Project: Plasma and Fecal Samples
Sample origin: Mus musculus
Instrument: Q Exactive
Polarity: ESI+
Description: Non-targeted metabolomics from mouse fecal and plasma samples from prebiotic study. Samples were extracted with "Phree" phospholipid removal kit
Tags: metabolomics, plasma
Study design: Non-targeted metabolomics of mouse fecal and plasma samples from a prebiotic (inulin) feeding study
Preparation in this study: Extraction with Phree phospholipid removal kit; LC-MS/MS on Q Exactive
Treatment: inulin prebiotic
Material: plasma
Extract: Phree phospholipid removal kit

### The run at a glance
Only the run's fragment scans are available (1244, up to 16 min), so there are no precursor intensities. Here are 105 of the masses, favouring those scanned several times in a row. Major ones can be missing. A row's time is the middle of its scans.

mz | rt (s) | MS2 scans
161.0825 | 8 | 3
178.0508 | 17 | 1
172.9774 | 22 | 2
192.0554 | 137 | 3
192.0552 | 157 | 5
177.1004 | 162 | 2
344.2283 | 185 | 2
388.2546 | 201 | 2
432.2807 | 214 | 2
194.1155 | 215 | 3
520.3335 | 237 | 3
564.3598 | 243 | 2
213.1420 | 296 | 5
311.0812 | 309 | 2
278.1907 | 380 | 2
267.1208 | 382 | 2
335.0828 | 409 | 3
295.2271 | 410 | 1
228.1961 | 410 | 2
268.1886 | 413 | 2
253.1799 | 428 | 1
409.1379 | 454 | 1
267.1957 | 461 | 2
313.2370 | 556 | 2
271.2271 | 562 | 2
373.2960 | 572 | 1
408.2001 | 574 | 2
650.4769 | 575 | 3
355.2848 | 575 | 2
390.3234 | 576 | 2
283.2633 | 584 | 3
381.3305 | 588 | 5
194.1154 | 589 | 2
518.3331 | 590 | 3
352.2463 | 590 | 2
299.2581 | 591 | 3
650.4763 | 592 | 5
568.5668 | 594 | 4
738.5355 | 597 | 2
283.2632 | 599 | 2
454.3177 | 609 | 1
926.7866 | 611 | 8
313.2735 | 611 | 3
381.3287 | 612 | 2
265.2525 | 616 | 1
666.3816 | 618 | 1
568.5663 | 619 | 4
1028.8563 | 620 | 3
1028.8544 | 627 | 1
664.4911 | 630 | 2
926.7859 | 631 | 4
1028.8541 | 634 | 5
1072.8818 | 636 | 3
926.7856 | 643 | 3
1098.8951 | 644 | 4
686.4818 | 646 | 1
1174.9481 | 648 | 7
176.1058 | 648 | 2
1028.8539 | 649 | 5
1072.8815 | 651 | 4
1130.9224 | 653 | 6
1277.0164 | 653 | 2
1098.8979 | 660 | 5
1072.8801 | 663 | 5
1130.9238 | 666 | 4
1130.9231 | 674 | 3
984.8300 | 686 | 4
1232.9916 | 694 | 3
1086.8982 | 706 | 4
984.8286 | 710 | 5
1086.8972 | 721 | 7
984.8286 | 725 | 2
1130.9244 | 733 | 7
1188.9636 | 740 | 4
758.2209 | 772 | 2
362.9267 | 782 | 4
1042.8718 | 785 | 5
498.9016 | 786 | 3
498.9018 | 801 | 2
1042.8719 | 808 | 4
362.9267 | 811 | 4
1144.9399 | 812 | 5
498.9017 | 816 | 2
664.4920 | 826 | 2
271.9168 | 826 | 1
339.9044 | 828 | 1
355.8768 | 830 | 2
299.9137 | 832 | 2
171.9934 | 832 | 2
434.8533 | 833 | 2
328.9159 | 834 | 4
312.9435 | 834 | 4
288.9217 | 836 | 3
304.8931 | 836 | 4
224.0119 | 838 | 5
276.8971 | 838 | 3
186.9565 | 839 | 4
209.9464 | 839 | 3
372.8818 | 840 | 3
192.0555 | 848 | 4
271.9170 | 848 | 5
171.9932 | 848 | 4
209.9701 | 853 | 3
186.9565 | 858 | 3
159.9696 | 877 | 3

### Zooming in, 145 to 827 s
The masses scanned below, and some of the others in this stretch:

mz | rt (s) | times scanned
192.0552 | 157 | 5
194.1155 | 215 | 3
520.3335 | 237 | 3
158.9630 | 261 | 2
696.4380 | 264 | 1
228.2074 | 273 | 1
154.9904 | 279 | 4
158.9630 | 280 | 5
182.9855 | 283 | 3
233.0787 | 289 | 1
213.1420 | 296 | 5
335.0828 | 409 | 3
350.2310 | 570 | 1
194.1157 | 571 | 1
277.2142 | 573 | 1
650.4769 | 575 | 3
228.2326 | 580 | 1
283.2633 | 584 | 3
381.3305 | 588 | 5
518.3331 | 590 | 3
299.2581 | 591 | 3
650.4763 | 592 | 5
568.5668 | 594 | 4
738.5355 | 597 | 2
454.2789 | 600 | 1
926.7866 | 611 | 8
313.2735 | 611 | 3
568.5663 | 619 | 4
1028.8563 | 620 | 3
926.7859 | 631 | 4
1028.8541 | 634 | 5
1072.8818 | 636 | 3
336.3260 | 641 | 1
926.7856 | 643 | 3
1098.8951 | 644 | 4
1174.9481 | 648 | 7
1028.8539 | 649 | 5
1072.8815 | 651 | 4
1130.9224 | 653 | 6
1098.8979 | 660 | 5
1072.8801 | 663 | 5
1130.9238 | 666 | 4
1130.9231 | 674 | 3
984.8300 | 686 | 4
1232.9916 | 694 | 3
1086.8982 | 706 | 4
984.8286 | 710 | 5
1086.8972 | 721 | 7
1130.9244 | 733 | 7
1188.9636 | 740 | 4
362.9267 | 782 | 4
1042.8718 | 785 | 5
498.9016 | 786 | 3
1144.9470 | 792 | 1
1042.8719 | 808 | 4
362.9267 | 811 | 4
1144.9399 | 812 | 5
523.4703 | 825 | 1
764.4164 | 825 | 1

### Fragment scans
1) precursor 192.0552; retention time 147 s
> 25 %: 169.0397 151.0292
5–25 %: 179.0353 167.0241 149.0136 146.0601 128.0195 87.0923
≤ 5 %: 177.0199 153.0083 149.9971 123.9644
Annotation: Low-mass fragments fit 87.0923 C4H11N2+. No formula scored well. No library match.

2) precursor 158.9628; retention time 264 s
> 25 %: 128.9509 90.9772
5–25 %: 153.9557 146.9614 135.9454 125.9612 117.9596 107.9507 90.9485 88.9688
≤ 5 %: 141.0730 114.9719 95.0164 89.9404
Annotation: Likely salt cluster ion.

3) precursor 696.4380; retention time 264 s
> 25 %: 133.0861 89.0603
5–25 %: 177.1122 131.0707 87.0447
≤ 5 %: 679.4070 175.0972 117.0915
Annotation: [M+NH4]+ of C30H62O16, probably HO-PEG15-OH, OCCOCCOCCOCCOCCOCCOCCOCCOCCOCCOCCOCCOCCOCCOCCO. Likely class: Organooxygen compounds.
Possible structures for C30H62O16 [M+NH4]+ (probability): HO-PEG15-OH, OCCOCCOCCOCCOCCOCCOCCOCCOCCOCCOCCOCCOCCOCCOCCO: 0.89; something else: 0.11
Peaks: 87.0447 C4H7O2+; 89.0603 C4H9O2+ (piece *CCOCCO); 131.0707 C6H11O3+; 133.0861 C6H13O3+ (piece *CCOCCOCCO); 175.0972 C8H15O4+; 177.1122 C8H17O4+ (piece *CCOCCOCCOCCO)

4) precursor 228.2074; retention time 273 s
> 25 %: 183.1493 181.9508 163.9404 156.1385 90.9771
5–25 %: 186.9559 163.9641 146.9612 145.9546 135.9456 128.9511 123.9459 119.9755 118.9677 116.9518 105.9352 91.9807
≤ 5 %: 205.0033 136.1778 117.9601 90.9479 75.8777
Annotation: Likely inorganic or metal-containing ion. A better scan would help confirm this.

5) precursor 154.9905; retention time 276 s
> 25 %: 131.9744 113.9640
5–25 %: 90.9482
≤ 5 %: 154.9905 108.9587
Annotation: Likely inorganic or metal-containing ion.

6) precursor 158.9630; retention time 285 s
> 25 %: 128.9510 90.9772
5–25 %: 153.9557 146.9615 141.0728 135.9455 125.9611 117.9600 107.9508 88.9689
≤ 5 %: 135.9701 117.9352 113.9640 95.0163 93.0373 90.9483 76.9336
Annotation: Likely salt cluster ion.

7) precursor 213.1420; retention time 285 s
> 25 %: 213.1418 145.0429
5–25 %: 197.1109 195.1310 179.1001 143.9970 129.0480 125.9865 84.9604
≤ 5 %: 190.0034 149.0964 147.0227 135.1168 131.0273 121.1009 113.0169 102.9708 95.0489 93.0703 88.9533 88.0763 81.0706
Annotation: Neutral losses: H2O to 195.1310. Low-mass fragments fit 135.1168 C10H15+, 93.0703 C7H9+. No formula scored well. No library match.

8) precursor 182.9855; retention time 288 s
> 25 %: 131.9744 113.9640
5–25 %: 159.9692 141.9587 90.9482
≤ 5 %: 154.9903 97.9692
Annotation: Likely inorganic or metal-containing ion.

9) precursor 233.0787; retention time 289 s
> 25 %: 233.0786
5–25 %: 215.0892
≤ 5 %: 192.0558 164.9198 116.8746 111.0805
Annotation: Tentative composition C11H14NaO4+. A better scan would help confirm this.

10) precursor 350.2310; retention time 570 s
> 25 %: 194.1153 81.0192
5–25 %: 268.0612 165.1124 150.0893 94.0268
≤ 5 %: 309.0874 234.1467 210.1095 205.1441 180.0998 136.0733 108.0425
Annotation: Ion C18H33NNaO4+, likely [M+Na]+ of C18H33NO4; structure open. A better scan would help confirm this.
Possible structures for C18H33NO4 [M+Na]+ (probability): 9-hydroxy-10-nitrooctadec-12-enal, CCCCCC=CCC(C(O)CCCCCCCC=O)[N+](=O)[O-]: 0.09; 10-hydroxy-9-nitrooctadec-12-enal, CCCCCC=CCC(O)C(CCCCCCCC=O)[N+](=O)[O-]: 0.05; something else: 0.86
Peaks: 94.0268 C3H5NNaO+; 108.0425 C4H7NNaO+; 150.0893 C7H13NNaO+; 165.1124 C7H17O4+; 194.1153 C9H17NNaO2+

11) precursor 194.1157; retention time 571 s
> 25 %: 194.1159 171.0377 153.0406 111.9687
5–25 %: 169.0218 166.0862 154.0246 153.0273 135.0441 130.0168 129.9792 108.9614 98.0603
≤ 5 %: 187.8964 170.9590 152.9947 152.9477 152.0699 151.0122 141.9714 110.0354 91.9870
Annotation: Low-mass fragments fit 98.0603 C5H8NO+. No formula scored well. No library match.

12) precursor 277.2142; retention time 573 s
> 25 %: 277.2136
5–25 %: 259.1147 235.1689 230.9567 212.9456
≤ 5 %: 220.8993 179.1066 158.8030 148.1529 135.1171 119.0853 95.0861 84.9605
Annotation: Low-mass fragments fit 95.0861 C7H11+. No formula scored well. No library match.

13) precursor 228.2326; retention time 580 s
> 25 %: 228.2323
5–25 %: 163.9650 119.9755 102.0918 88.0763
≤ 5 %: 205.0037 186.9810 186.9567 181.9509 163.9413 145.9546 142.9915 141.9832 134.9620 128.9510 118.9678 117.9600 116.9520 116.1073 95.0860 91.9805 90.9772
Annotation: [M+H]+ of C14H29NO; probably Tetradecanamide, CCCCCCCCCCCCCC(N)=O or a near isomer.

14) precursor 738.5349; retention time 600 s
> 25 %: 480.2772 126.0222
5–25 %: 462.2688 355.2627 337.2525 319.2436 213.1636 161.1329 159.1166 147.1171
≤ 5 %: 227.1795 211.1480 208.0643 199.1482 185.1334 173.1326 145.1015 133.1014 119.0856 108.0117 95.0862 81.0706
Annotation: Low-mass fragments fit 161.1329 C12H17+, 147.1171 C11H15+. No formula scored well. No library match.

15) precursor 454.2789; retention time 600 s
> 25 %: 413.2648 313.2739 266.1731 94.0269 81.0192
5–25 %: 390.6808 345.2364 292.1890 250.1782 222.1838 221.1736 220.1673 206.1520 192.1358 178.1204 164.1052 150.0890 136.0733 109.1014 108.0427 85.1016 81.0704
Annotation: Tentative composition C22H41NNaO7+.
Peaks: 81.0704 C6H9+; 85.1016 C6H13+; 94.0269 C3H5NNaO+; 108.0427 C4H7NNaO+; 109.1014 C8H13+; 136.0733 C6H11NNaO+; 150.0890 C7H13NNaO+; 164.1052 C8H15NNaO+; 178.1204 C9H17NNaO+; 192.1358 C10H19NNaO+; 206.1520 C11H21NNaO+; 220.1673 C12H23NNaO+; 222.1838 C12H25NNaO+; 250.1782 C13H25NNaO2+; 266.1731 C13H25NNaO3+; 292.1890 C15H27NNaO3+; 313.2739 C19H37O3+

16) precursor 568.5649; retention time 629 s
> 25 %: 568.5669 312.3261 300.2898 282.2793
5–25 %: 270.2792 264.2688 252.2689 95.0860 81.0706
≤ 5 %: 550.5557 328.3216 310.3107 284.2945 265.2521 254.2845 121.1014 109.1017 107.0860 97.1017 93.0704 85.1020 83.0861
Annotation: Probably Cer 36:0;O2, C36H73NO3, as [M+H]+.
Peaks: 81.0706 C6H9+; 83.0861 C6H11+; 95.0860 C7H11+; 97.1017 C7H13+; 252.2689 C17H34N+; 264.2688 C18H34N+; 270.2792 C17H36NO+; 282.2793 C18H36NO+; 300.2898 C18H38NO2+; 310.3107 C20H40NO+; 312.3261 C20H42NO+; 550.5557 C36H72NO2+ (loss of H2O); 568.5669 precursor

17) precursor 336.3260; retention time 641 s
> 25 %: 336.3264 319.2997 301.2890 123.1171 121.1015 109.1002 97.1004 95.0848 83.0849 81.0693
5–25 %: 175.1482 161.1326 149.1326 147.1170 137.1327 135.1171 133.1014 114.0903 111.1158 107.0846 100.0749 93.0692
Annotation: Tentative composition C22H42NO+. This spectrum alone may not be enough to confirm it.
Peaks: 81.0693 C6H9+; 83.0849 C6H11+; 93.0692 C7H9+; 95.0848 C7H11+; 121.1015 C9H13+; 123.1171 C9H15+; 133.1014 C10H13+; 135.1171 C10H15+; 137.1327 C10H17+; 147.1170 C11H15+; 149.1326 C11H17+; 161.1326 C12H17+; 175.1482 C13H19+; 301.2890 C22H37+ (loss of H2O + NH3); 319.2997 C22H39O+ (loss of NH3); 336.3264 precursor

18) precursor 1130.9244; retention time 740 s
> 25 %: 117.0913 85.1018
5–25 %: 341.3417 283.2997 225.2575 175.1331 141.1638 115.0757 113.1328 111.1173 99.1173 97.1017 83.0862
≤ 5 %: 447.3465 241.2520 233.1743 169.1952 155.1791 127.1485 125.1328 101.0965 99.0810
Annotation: Low-mass fragments fit 141.1638 C10H21+, 117.0913 C6H13O2+, 115.0757 C6H11O2+, 113.1328 C8H17+, 111.1173 C8H15+, 99.1173 C7H15+, 97.1017 C7H13+, 85.1018 C6H13+, 83.0862 C6H11+. No formula scored well. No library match.

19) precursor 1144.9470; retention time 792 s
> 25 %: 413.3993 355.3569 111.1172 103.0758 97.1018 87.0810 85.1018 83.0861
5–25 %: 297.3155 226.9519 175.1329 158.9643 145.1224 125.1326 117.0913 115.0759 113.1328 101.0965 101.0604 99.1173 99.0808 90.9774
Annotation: Low-mass fragments fit 145.1224 C8H17O2+, 125.1326 C9H17+, 117.0913 C6H13O2+, 115.0759 C6H11O2+, 113.1328 C8H17+, 111.1172 C8H15+, 103.0758 C5H11O2+, 101.0965 C6H13O+, 101.0604 C5H9O2+, 99.1173 C7H15+, 99.0808 C6H11O+, 97.1018 C7H13+, 87.0810 C5H11O+, 85.1018 C6H13+, 83.0861 C6H11+. No formula scored well. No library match.

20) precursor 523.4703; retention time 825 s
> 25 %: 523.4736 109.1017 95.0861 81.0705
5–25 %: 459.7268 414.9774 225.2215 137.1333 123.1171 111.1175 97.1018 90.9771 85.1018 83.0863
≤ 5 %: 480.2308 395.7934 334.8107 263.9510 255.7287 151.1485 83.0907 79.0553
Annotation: Tentative composition C33H63O4+.
Peaks: 79.0553 C6H7+; 81.0705 C6H9+; 83.0863 C6H11+; 85.1018 C6H13+; 95.0861 C7H11+; 97.1018 C7H13+; 109.1017 C8H13+; 111.1175 C8H15+; 123.1171 C9H15+; 137.1333 C10H17+; 151.1485 C11H19+; 225.2215 C15H29O+; 523.4736 precursor

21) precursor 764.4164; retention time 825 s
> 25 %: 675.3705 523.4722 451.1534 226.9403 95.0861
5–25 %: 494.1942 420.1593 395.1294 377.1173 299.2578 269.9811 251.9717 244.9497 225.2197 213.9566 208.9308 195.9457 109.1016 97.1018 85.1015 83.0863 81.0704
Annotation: Low-mass fragments fit 109.1016 C8H13+, 97.1018 C7H13+, 95.0861 C7H11+, 85.1015 C6H13+, 81.0704 C6H9+. No formula scored well. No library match.

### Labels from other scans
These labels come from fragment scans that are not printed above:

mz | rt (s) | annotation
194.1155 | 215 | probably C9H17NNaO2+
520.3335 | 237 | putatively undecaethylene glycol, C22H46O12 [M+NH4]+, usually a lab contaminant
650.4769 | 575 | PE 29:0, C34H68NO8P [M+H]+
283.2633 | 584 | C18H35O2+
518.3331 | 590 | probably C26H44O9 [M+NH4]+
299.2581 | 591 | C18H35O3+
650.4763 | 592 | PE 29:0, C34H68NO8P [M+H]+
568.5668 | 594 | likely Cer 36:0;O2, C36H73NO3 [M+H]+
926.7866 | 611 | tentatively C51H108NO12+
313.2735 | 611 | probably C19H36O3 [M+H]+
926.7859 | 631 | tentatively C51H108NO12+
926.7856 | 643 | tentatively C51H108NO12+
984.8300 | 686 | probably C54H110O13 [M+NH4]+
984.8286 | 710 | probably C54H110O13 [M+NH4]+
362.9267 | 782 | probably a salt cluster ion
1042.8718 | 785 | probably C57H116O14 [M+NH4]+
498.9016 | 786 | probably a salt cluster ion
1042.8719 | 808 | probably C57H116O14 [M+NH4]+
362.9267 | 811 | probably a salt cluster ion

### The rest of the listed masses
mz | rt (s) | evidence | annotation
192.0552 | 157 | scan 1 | unknown
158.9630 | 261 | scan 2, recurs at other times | probably a salt cluster ion (perhaps background, or a peak's tail)
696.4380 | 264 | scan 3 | likely HO-PEG15-OH, C30H62O16 [M+NH4]+, usually a lab contaminant
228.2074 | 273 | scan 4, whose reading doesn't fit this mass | unknown
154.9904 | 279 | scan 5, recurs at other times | probably an inorganic or metal-containing ion (perhaps background, or a peak's tail)
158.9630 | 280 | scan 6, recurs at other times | probably a salt cluster ion (perhaps background, or a peak's tail)
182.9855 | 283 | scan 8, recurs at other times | probably an inorganic or metal-containing ion (perhaps background, or a peak's tail)
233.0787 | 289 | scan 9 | tentatively C11H14NaO4+
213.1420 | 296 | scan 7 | unknown
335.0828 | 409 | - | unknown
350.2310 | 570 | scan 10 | probably C18H33NO4 [M+Na]+
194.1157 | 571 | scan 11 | unknown
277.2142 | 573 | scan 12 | unknown
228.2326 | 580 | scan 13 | likely Tetradecanamide or an isomer, C14H29NO [M+H]+, usually a lab contaminant
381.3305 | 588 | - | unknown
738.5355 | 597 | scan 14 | unknown
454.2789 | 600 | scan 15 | tentatively C22H41NNaO7+
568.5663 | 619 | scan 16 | likely Cer 36:0;O2, C36H73NO3 [M+H]+
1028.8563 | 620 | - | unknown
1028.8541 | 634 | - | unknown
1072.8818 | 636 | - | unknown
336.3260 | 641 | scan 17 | tentatively C22H42NO+
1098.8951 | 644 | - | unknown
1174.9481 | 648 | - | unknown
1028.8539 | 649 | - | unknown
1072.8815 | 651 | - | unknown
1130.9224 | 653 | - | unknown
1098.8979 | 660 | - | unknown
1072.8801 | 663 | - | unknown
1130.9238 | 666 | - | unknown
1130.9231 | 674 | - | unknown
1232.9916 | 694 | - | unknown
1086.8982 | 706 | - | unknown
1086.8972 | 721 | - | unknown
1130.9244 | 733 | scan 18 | unknown
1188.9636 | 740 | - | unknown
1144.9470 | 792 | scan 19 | unknown
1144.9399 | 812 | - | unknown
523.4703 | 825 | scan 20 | tentatively C33H63O4+
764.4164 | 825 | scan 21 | unknown